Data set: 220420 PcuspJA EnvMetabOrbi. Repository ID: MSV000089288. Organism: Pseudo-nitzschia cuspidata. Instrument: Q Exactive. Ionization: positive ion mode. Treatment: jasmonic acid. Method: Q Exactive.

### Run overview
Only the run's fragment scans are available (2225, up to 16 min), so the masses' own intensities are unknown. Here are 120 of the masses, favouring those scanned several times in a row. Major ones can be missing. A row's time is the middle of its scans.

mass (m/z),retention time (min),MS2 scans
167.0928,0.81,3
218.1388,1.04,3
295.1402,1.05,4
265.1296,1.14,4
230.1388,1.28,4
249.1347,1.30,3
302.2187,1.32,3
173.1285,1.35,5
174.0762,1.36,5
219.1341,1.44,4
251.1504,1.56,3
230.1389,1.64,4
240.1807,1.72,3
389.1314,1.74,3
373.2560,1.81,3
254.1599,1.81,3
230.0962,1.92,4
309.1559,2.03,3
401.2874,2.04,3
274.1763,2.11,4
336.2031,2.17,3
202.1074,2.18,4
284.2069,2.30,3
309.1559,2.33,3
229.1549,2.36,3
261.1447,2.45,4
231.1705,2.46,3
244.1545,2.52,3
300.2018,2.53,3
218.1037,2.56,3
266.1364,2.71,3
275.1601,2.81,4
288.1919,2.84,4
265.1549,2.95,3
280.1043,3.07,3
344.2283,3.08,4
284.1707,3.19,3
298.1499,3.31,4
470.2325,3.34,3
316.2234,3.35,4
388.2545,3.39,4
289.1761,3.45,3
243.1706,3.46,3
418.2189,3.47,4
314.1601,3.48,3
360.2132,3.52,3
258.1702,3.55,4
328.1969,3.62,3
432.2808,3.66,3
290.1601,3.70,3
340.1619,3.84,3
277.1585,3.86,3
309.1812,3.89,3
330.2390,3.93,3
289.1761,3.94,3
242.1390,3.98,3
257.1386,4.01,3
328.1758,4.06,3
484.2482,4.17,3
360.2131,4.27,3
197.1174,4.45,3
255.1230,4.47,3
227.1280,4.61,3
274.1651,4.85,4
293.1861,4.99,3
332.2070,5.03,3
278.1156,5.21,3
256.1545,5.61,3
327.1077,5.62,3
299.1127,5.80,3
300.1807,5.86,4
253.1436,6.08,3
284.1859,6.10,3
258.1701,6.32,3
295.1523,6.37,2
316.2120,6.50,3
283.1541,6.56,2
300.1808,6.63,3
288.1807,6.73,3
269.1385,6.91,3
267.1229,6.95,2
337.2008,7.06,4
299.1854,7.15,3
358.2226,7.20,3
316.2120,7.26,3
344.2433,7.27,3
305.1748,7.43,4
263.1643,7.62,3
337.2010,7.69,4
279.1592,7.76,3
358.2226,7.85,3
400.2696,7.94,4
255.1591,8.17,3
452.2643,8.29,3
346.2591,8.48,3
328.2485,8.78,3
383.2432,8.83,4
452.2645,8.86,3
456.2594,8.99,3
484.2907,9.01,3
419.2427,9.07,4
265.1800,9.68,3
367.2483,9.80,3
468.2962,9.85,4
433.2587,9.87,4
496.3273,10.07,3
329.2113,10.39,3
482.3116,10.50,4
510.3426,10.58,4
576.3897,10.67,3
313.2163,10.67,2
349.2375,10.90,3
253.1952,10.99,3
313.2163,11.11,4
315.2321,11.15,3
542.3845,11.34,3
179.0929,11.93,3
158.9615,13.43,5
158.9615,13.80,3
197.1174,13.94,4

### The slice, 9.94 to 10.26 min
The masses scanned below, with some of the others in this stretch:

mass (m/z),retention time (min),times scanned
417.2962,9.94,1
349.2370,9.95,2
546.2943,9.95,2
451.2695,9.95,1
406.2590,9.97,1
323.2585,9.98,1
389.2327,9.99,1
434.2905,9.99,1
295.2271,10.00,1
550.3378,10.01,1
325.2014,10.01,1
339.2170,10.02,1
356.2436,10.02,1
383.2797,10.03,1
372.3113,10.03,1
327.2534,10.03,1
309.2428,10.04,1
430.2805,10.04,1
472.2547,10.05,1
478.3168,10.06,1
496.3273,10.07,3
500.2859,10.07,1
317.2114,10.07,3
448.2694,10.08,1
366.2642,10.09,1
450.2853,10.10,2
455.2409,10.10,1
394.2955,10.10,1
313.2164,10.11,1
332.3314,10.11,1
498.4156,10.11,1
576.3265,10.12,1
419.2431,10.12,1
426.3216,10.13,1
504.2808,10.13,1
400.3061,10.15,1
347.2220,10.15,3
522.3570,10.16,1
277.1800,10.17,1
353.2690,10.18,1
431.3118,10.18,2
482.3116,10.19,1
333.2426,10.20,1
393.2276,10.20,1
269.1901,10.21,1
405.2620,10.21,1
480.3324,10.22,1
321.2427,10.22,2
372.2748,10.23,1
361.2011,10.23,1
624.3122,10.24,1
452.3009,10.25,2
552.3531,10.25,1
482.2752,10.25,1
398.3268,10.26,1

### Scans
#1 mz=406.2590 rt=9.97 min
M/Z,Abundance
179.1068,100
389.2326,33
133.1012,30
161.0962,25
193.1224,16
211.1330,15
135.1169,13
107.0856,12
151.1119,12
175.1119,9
Likely formula C23H32O5 ([M+NH4]+, ion C23H36NO5+). Confidence 1.00.
Assigned peaks: 107.0856: C8H11+; 135.1169: C10H15+; 151.1119: C10H15O+; 161.0962: C11H13O+; 175.1119: C12H15O+; 179.1068: C11H15O2+; 193.1224: C12H17O2+; 211.1330: C12H19O3+; 389.2326: C23H33O5+ loss of NH3

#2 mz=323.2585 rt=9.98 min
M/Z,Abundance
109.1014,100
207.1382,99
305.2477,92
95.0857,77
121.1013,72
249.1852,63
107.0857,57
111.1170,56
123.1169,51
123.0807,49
Likely formula C20H34O3 ([M+H]+, ion C20H35O3+). Confidence 0.83.
Assigned peaks: 95.0857: C7H11+; 107.0857: C8H11+; 109.1014: C8H13+; 111.1170: C8H15+; 123.1169: C9H15+; 207.1382: C13H19O2+; 249.1852: C16H25O2+ loss of C4H10O; 305.2477: C20H33O2+ loss of H2O

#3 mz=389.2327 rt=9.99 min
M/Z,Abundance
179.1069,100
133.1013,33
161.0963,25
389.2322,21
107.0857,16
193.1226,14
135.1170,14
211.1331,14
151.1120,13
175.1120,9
Comes out with scan 1, and the two masses fit one molecule, C23H32O5, as [M+NH4]+ there and [M+H]+ here. So this ion is probably C23H33O5+.
Assigned peaks: 107.0857: C8H11+; 135.1170: C10H15+; 151.1120: C10H15O+; 161.0963: C11H13O+; 175.1120: C12H15O+; 179.1069: C11H15O2+; 193.1226: C12H17O2+; 211.1331: C12H19O3+; 389.2322: C23H33O5+ (precursor)

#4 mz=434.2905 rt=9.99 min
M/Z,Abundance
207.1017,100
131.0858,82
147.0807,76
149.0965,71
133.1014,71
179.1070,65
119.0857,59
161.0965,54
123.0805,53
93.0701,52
Ion formula probably C25H40NO5+. Confidence 0.79.
Assigned peaks: 93.0701: C7H9+; 119.0857: C9H11+; 147.0807: C10H11O+; 149.0965: C10H13O+; 161.0965: C11H13O+; 179.1070: C11H15O2+; 207.1017: C12H15O3+

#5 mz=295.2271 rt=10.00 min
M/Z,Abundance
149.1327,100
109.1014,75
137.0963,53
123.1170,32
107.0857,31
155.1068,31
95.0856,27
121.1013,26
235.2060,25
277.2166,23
Composition C18H31O3+; not identified further. Confidence 1.00.
Assigned peaks: 95.0856: C7H11+; 107.0857: C8H11+; 109.1014: C8H13+; 123.1170: C9H15+; 137.0963: C9H13O+; 149.1327: C11H17+; 155.1068: C9H15O2+; 235.2060: C16H27O+ loss of C2H4O2; 277.2166: C18H29O2+ loss of H2O

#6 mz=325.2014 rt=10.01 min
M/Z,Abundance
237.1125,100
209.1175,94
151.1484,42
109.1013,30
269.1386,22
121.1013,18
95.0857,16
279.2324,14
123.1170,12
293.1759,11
Ion formula probably C18H29O5+. May be an in-source fragment. Confidence 0.84.
Assigned peaks: 95.0857: C7H11+; 109.1013: C8H13+; 123.1170: C9H15+; 151.1484: C11H19+; 209.1175: C12H17O3+; 237.1125: C13H17O4+ loss of C5H12O; 269.1386: C14H21O5+ loss of C4H8; 293.1759: C17H25O4+ loss of CH4O

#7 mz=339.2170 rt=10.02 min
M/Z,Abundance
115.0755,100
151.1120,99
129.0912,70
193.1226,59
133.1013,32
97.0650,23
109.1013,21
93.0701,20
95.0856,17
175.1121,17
Ion formula probably C19H31O5+. Confidence 0.77.
Assigned peaks: 93.0701: C7H9+; 95.0856: C7H11+; 97.0650: C6H9O+; 109.1013: C8H13+; 115.0755: C6H11O2+; 129.0912: C7H13O2+; 151.1120: C10H15O+; 175.1121: C12H15O+; 193.1226: C12H17O2+

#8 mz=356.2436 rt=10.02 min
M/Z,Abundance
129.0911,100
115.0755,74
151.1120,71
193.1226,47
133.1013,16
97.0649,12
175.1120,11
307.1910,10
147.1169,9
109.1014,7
Ion formula probably C19H34NO5+. Confidence 0.89.
Assigned peaks: 97.0649: C6H9O+; 109.1014: C8H13+; 115.0755: C6H11O2+; 129.0911: C7H13O2+; 147.1169: C11H15+; 151.1120: C10H15O+; 175.1120: C12H15O+; 193.1226: C12H17O2+; 307.1910: C18H27O4+

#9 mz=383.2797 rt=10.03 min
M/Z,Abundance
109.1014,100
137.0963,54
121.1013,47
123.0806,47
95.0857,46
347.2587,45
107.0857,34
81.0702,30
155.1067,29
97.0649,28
Likely formula C22H38O5 ([M+H]+, ion C22H39O5+). Confidence 0.86.
Assigned peaks: 81.0702: C6H9+; 95.0857: C7H11+; 97.0649: C6H9O+; 107.0857: C8H11+; 109.1014: C8H13+; 137.0963: C9H13O+; 155.1067: C9H15O2+; 347.2587: C22H35O3+ loss of 2 H2O

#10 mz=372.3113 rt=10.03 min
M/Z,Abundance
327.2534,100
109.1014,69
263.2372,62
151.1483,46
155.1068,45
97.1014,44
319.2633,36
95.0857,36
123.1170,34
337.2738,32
Composition C21H42NO4+; not identified further. Confidence 1.00.
Assigned peaks: 95.0857: C7H11+; 97.1014: C7H13+; 109.1014: C8H13+; 123.1170: C9H15+; 151.1483: C11H19+; 155.1068: C9H15O2+; 263.2372: C18H31O+; 319.2633: C21H35O2+ loss of 2 H2O + NH3; 327.2534: C19H35O4+ loss of C2H7N; 337.2738: C21H37O3+ loss of H2O + NH3

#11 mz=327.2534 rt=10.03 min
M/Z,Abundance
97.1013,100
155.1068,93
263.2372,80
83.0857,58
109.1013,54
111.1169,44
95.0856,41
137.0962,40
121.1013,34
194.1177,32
Level 3: related to FA 18:2, with +CH2O2 (+46.0055 Da). Ion C19H35O4+, neutral C19H34O4. Treat the relationship as a lead only.
Assigned peaks: 83.0857: C6H11+; 95.0856: C7H11+; 97.1013: C7H13+; 109.1013: C8H13+; 111.1169: C8H15+; 137.0962: C9H13O+; 155.1068: C9H15O2+; 263.2372: C18H31O+ loss of CH2O2 + H2O

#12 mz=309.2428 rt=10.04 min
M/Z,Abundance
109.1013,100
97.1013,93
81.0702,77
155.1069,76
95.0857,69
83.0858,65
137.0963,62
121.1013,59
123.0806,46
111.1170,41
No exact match. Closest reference: FA 18:2 ([M+H]+ 281.2475), shifted by +27.9949 (+CO). Formula C19H32O3, [M+H]+. Treat the relationship as a lead only.
Assigned peaks: 81.0702: C6H9+; 83.0858: C6H11+; 95.0857: C7H11+; 97.1013: C7H13+; 109.1013: C8H13+; 111.1170: C8H15+; 137.0963: C9H13O+

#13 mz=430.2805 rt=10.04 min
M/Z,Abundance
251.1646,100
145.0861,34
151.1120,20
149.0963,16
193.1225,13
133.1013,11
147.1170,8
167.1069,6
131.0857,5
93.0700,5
Likely formula C22H36O7 ([M+NH4]+, ion C22H40NO7+). Confidence 0.82.
Assigned peaks: 93.0700: C7H9+; 145.0861: C7H13O3+; 147.1170: C11H15+; 149.0963: C10H13O+; 151.1120: C10H15O+; 167.1069: C10H15O2+; 193.1225: C12H17O2+; 251.1646: C15H23O3+

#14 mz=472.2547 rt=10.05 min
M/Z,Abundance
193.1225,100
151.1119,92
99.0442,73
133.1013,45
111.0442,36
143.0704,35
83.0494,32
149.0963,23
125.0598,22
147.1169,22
Ion formula probably C23H38NO9+. Confidence 0.84.
Assigned peaks: 83.0494: C5H7O+; 99.0442: C5H7O2+; 111.0442: C6H7O2+; 125.0598: C7H9O2+; 143.0704: C7H11O3+; 147.1169: C11H15+; 149.0963: C10H13O+; 151.1119: C10H15O+; 193.1225: C12H17O2+

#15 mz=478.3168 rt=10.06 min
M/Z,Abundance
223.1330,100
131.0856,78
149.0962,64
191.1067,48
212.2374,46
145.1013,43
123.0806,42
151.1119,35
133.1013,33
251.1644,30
Composition C27H44NO6+; not identified further. Confidence 1.00.
Assigned peaks: 145.1013: C11H13+; 149.0962: C10H13O+; 151.1119: C10H15O+; 191.1067: C12H15O2+; 212.2374: C14H30N+; 223.1330: C13H19O3+; 251.1644: C15H23O3+

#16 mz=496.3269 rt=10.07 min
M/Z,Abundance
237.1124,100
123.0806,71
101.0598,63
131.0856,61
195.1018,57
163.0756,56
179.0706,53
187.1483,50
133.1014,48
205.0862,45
Likely formula C27H42O7 ([M+NH4]+, ion C27H46NO7+). Confidence 0.85.
Assigned peaks: 101.0598: C5H9O2+; 163.0756: C10H11O2+; 179.0706: C10H11O3+; 187.1483: C14H19+; 195.1018: C11H15O3+; 205.0862: C12H13O3+; 237.1124: C13H17O4+

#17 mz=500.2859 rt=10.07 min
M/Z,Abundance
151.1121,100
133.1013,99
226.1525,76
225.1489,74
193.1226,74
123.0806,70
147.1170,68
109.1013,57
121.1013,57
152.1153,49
Ion formula probably C25H42NO9+. Confidence 0.72.
Assigned peaks: 109.1013: C8H13+; 147.1170: C11H15+; 151.1121: C10H15O+; 193.1226: C12H17O2+; 225.1489: C13H21O3+

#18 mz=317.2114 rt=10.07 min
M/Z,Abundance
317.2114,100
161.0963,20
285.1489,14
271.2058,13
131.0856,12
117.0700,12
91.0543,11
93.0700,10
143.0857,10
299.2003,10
Composition C20H29O3+; not identified further. Confidence 1.00.
Chance of each structure for C20H28O3 [M+H]+: 15-deoxy-PGJ2, CCCCCC=CC=C1C(=O)C=CC1CC=CCCCC(=O)O, p=29%; none of these, p=71%
Assigned peaks: 91.0543: C7H7+; 93.0700: C7H9+; 117.0700: C9H9+; 143.0857: C11H11+; 161.0963: C11H13O+; 271.2058: C19H27O+ loss of CH2O2; 299.2003: C20H27O2+ loss of H2O; 317.2114: C20H29O3+ (precursor)

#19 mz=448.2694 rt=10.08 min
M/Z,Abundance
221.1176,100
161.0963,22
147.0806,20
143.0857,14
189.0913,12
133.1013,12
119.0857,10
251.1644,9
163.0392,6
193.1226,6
Likely formula C25H34O6 ([M+NH4]+, ion C25H38NO6+). Confidence 0.90.
Assigned peaks: 119.0857: C9H11+; 143.0857: C11H11+; 147.0806: C10H11O+; 161.0963: C11H13O+; 163.0392: C9H7O3+; 189.0913: C12H13O2+; 193.1226: C12H17O2+; 221.1176: C13H17O3+; 251.1644: C15H23O3+

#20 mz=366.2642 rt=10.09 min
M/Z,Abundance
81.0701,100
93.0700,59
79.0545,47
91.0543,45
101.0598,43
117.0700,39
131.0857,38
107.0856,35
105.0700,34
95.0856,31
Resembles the [M+NH4]+ spectrum of 7-ethenyl-1,4a,7-trimethyl-3,4,4b,5,6,9,10,10a-octahydro-2H-phenanthrene-1-carboxylic acid (C=CC1(C)C=C2CCC3C(C)(C(=O)O)CCCC3(C)C2CC1, m/z 320.2584); the precursor differs by +CH2O2. Formula C21H32O4, [M+NH4]+. The scaffold is a hypothesis.
Assigned peaks: 79.0545: C6H7+; 81.0701: C6H9+; 91.0543: C7H7+; 93.0700: C7H9+; 95.0856: C7H11+; 101.0598: C5H9O2+; 105.0700: C8H9+; 107.0856: C8H11+; 117.0700: C9H9+

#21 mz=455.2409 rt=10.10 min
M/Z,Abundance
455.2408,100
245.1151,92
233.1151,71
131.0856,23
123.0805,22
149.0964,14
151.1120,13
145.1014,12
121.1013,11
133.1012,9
Likely formula C25H36O6 ([M+Na]+, ion C25H36NaO6+). Confidence 0.82.
Assigned peaks: 145.1014: C11H13+; 149.0964: C10H13O+; 151.1120: C10H15O+; 233.1151: C12H18NaO3+; 245.1151: C13H18NaO3+; 455.2408: C25H36NaO6+ (precursor)

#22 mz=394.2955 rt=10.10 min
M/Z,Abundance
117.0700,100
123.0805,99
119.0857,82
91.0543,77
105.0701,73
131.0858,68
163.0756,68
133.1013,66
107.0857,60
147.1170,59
Composition C23H40NO4+; not identified further. Confidence 1.00.
Assigned peaks: 91.0543: C7H7+; 105.0701: C8H9+; 107.0857: C8H11+; 117.0700: C9H9+; 119.0857: C9H11+; 147.1170: C11H15+; 163.0756: C10H11O2+

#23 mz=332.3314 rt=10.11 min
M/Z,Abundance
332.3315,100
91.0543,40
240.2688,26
[M]+ of C23H42N: Benzyl-dimethyl-tetradecylammonium, CCCCCCCCCCCCCC[N+](C)(C)Cc1ccccc1, or an isomer much like it. Confidence 0.95. Class: Benzene and substituted derivatives.
Assigned peaks: 91.0543: C7H7+; 240.2688: C16H34N+ loss of C7H8; 332.3315: C23H42N+ (precursor)

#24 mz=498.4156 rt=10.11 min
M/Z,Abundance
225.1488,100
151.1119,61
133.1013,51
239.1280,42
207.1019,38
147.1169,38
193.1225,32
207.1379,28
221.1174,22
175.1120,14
The ion is best explained as C29H56NO5+.
Assigned peaks: 147.1169: C11H15+; 151.1119: C10H15O+; 175.1120: C12H15O+; 193.1225: C12H17O2+; 207.1019: C12H15O3+; 207.1379: C13H19O2+; 221.1174: C13H17O3+; 225.1488: C13H21O3+; 239.1280: C13H19O4+

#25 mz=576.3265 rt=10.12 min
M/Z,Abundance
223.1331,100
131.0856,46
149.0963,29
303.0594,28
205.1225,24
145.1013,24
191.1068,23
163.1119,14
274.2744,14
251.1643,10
Fragments with one fitting formula: 163.1119 C11H15O+, 149.0963 C10H13O+, 145.1013 C11H13+. Formula: undetermined. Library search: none.

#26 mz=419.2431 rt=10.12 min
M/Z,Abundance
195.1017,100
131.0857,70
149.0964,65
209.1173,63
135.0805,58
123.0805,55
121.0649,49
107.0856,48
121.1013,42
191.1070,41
Composition C24H35O6+; not identified further. Confidence 0.99.
Assigned peaks: 107.0856: C8H11+; 121.0649: C8H9O+; 135.0805: C9H11O+; 149.0964: C10H13O+; 191.1070: C12H15O2+; 195.1017: C11H15O3+; 209.1173: C12H17O3+

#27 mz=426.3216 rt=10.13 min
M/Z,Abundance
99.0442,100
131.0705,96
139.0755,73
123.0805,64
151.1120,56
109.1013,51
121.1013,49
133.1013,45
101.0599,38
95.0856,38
Likely formula C24H40O5 ([M+NH4]+, ion C24H44NO5+). Confidence 0.97.
Assigned peaks: 95.0856: C7H11+; 99.0442: C5H7O2+; 101.0599: C5H9O2+; 109.1013: C8H13+; 131.0705: C6H11O3+; 139.0755: C8H11O2+; 151.1120: C10H15O+

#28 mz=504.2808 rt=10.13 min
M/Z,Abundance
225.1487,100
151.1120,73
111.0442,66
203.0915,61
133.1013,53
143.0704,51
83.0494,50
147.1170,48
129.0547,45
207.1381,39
Likely formula C24H38O10 ([M+NH4]+, ion C24H42NO10+). Confidence 0.99.
Assigned peaks: 83.0494: C5H7O+; 111.0442: C6H7O2+; 129.0547: C6H9O3+; 143.0704: C7H11O3+; 147.1170: C11H15+; 151.1120: C10H15O+; 203.0915: C9H15O5+; 207.1381: C13H19O2+; 225.1487: C13H21O3+

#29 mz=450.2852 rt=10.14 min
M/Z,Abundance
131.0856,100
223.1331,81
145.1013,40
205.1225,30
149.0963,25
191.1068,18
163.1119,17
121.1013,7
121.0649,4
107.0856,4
Appears at about the same time as scan 21, and the two masses fit one molecule, C25H36O6, as [M+Na]+ there and [M+NH4]+ here. The ion is then C25H40NO6+.
Assigned peaks: 107.0856: C8H11+; 121.0649: C8H9O+; 145.1013: C11H13+; 149.0963: C10H13O+; 163.1119: C11H15O+; 191.1068: C12H15O2+; 205.1225: C13H17O2+; 223.1331: C13H19O3+

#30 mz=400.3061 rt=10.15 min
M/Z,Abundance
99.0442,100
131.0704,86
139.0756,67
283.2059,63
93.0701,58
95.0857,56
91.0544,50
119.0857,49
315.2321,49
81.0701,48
Likely formula C22H38O5 ([M+NH4]+, ion C22H42NO5+). Confidence 0.82.
Assigned peaks: 81.0701: C6H9+; 91.0544: C7H7+; 93.0701: C7H9+; 95.0857: C7H11+; 99.0442: C5H7O2+; 119.0857: C9H11+; 131.0704: C6H11O3+; 139.0756: C8H11O2+; 283.2059: C20H27O+; 315.2321: C21H31O2+

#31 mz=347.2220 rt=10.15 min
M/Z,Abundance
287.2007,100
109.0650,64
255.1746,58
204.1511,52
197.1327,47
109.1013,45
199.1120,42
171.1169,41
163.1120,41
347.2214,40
Likely formula C21H30O4 ([M+H]+, ion C21H31O4+). Confidence 0.87.
Assigned peaks: 109.0650: C7H9O+; 109.1013: C8H13+; 163.1120: C11H15O+; 171.1169: C13H15+; 197.1327: C15H17+; 199.1120: C14H15O+; 204.1511: C14H20O+•; 255.1746: C18H23O+ loss of C3H8O3; 287.2007: C19H27O2+ loss of C2H4O2; 347.2214: C21H31O4+ (precursor)

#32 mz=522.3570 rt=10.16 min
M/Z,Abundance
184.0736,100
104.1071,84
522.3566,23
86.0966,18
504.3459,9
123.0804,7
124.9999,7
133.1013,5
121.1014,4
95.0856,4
LPC 18:1, C26H52NO7P, [M+H]+; lysophosphatidylcholine by its class-specific fragments.
Assigned peaks: 86.0966: C5H12N+; 95.0856: C7H11+; 104.1071: C5H14NO+; 124.9999: C2H6O4P+; 184.0736: C5H15NO4P+; 504.3459: C26H51NO6P+ loss of H2O; 522.3566: C26H53NO7P+ (precursor)

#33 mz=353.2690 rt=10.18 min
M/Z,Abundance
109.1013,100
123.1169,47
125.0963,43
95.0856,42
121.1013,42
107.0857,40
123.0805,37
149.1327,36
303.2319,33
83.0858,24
Likely formula C21H36O4 ([M+H]+, ion C21H37O4+). Confidence 0.74.
Assigned peaks: 83.0858: C6H11+; 95.0856: C7H11+; 107.0857: C8H11+; 109.1013: C8H13+; 123.1169: C9H15+; 125.0963: C8H13O+; 149.1327: C11H17+; 303.2319: C20H31O2+

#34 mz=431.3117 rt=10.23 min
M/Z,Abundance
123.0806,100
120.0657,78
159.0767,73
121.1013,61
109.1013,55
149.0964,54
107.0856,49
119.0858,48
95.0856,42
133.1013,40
Likely formula C22H42N2O6 ([M+H]+, ion C22H43N2O6+). A better scan would help confirm this. Confidence 0.88.
Assigned peaks: 95.0856: C7H11+; 107.0856: C8H11+; 109.1013: C8H13+; 119.0858: C9H11+; 120.0657: C4H10NO3+; 149.0964: C10H13O+; 159.0767: C6H11N2O3+

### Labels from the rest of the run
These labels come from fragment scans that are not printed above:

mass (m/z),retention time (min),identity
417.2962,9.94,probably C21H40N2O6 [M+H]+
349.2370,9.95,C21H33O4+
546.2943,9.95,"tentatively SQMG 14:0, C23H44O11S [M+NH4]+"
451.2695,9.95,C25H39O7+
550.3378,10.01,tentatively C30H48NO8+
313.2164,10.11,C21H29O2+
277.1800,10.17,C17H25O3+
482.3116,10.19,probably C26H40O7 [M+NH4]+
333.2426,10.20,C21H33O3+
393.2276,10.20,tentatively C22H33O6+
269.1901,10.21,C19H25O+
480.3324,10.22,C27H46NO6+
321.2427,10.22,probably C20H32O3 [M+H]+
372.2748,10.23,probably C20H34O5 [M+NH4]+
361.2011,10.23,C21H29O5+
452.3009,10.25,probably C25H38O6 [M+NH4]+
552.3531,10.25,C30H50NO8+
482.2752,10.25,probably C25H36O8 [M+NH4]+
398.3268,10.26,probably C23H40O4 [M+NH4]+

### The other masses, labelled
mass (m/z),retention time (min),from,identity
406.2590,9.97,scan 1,probably C23H32O5 [M+NH4]+
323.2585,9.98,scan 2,probably C20H34O3 [M+H]+
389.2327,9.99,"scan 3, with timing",probably [M+H]+ of the molecule that gives 406.2590 (C23H32O5)
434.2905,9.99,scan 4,tentatively C25H40NO5+
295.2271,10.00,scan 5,C18H31O3+
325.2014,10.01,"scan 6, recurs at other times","tentatively C18H29O5+ (perhaps background, or a peak's tail)"
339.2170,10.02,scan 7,tentatively C19H31O5+
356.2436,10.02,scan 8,tentatively C19H34NO5+
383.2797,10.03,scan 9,probably C22H38O5 [M+H]+
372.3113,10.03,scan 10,C21H42NO4+
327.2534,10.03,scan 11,C19H35O4+
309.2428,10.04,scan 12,probably C19H32O3 [M+H]+
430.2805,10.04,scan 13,probably C22H36O7 [M+NH4]+
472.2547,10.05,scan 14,tentatively C23H38NO9+
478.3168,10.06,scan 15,C27H44NO6+
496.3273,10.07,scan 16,probably C27H42O7 [M+NH4]+
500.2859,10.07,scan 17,tentatively C25H42NO9+
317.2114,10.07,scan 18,C20H29O3+
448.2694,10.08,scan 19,probably C25H34O6 [M+NH4]+
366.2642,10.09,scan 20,probably C21H32O4 [M+NH4]+
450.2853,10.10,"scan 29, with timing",probably [M+NH4]+ of the molecule that gives 455.2409 (C25H36O6)
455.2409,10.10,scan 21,probably C25H36O6 [M+Na]+
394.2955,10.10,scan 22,C23H40NO4+
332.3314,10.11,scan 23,"Benzyl-dimethyl-tetradecylammonium or an isomer, C23H42N [M]+, usually a lab contaminant"
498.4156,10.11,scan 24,C29H56NO5+
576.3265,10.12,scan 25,no label
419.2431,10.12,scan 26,C24H35O6+
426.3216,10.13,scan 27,probably C24H40O5 [M+NH4]+
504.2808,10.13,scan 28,probably C24H38O10 [M+NH4]+
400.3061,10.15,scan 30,probably C22H38O5 [M+NH4]+
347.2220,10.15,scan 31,probably C21H30O4 [M+H]+
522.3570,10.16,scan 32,"LPC 18:1, C26H52NO7P [M+H]+"
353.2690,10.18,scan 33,probably C21H36O4 [M+H]+
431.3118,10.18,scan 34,probably C22H42N2O6 [M+H]+
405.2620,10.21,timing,probably [M+Na]+ of the molecule that gives 400.3061 (C22H38O5)
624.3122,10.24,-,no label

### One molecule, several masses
- At 9.97 min, 2 masses probably come from one molecule, C23H32O5: 406.2590 [M+NH4]+ and 389.2327 [M+H]+.
- At 10.10 min, 2 masses probably come from one molecule, C25H36O6: 455.2409 [M+Na]+ and 450.2853 [M+NH4]+.
- At 10.15 min, 2 masses probably come from one molecule, C22H38O5: 400.3061 [M+NH4]+ and 405.2620 [M+Na]+.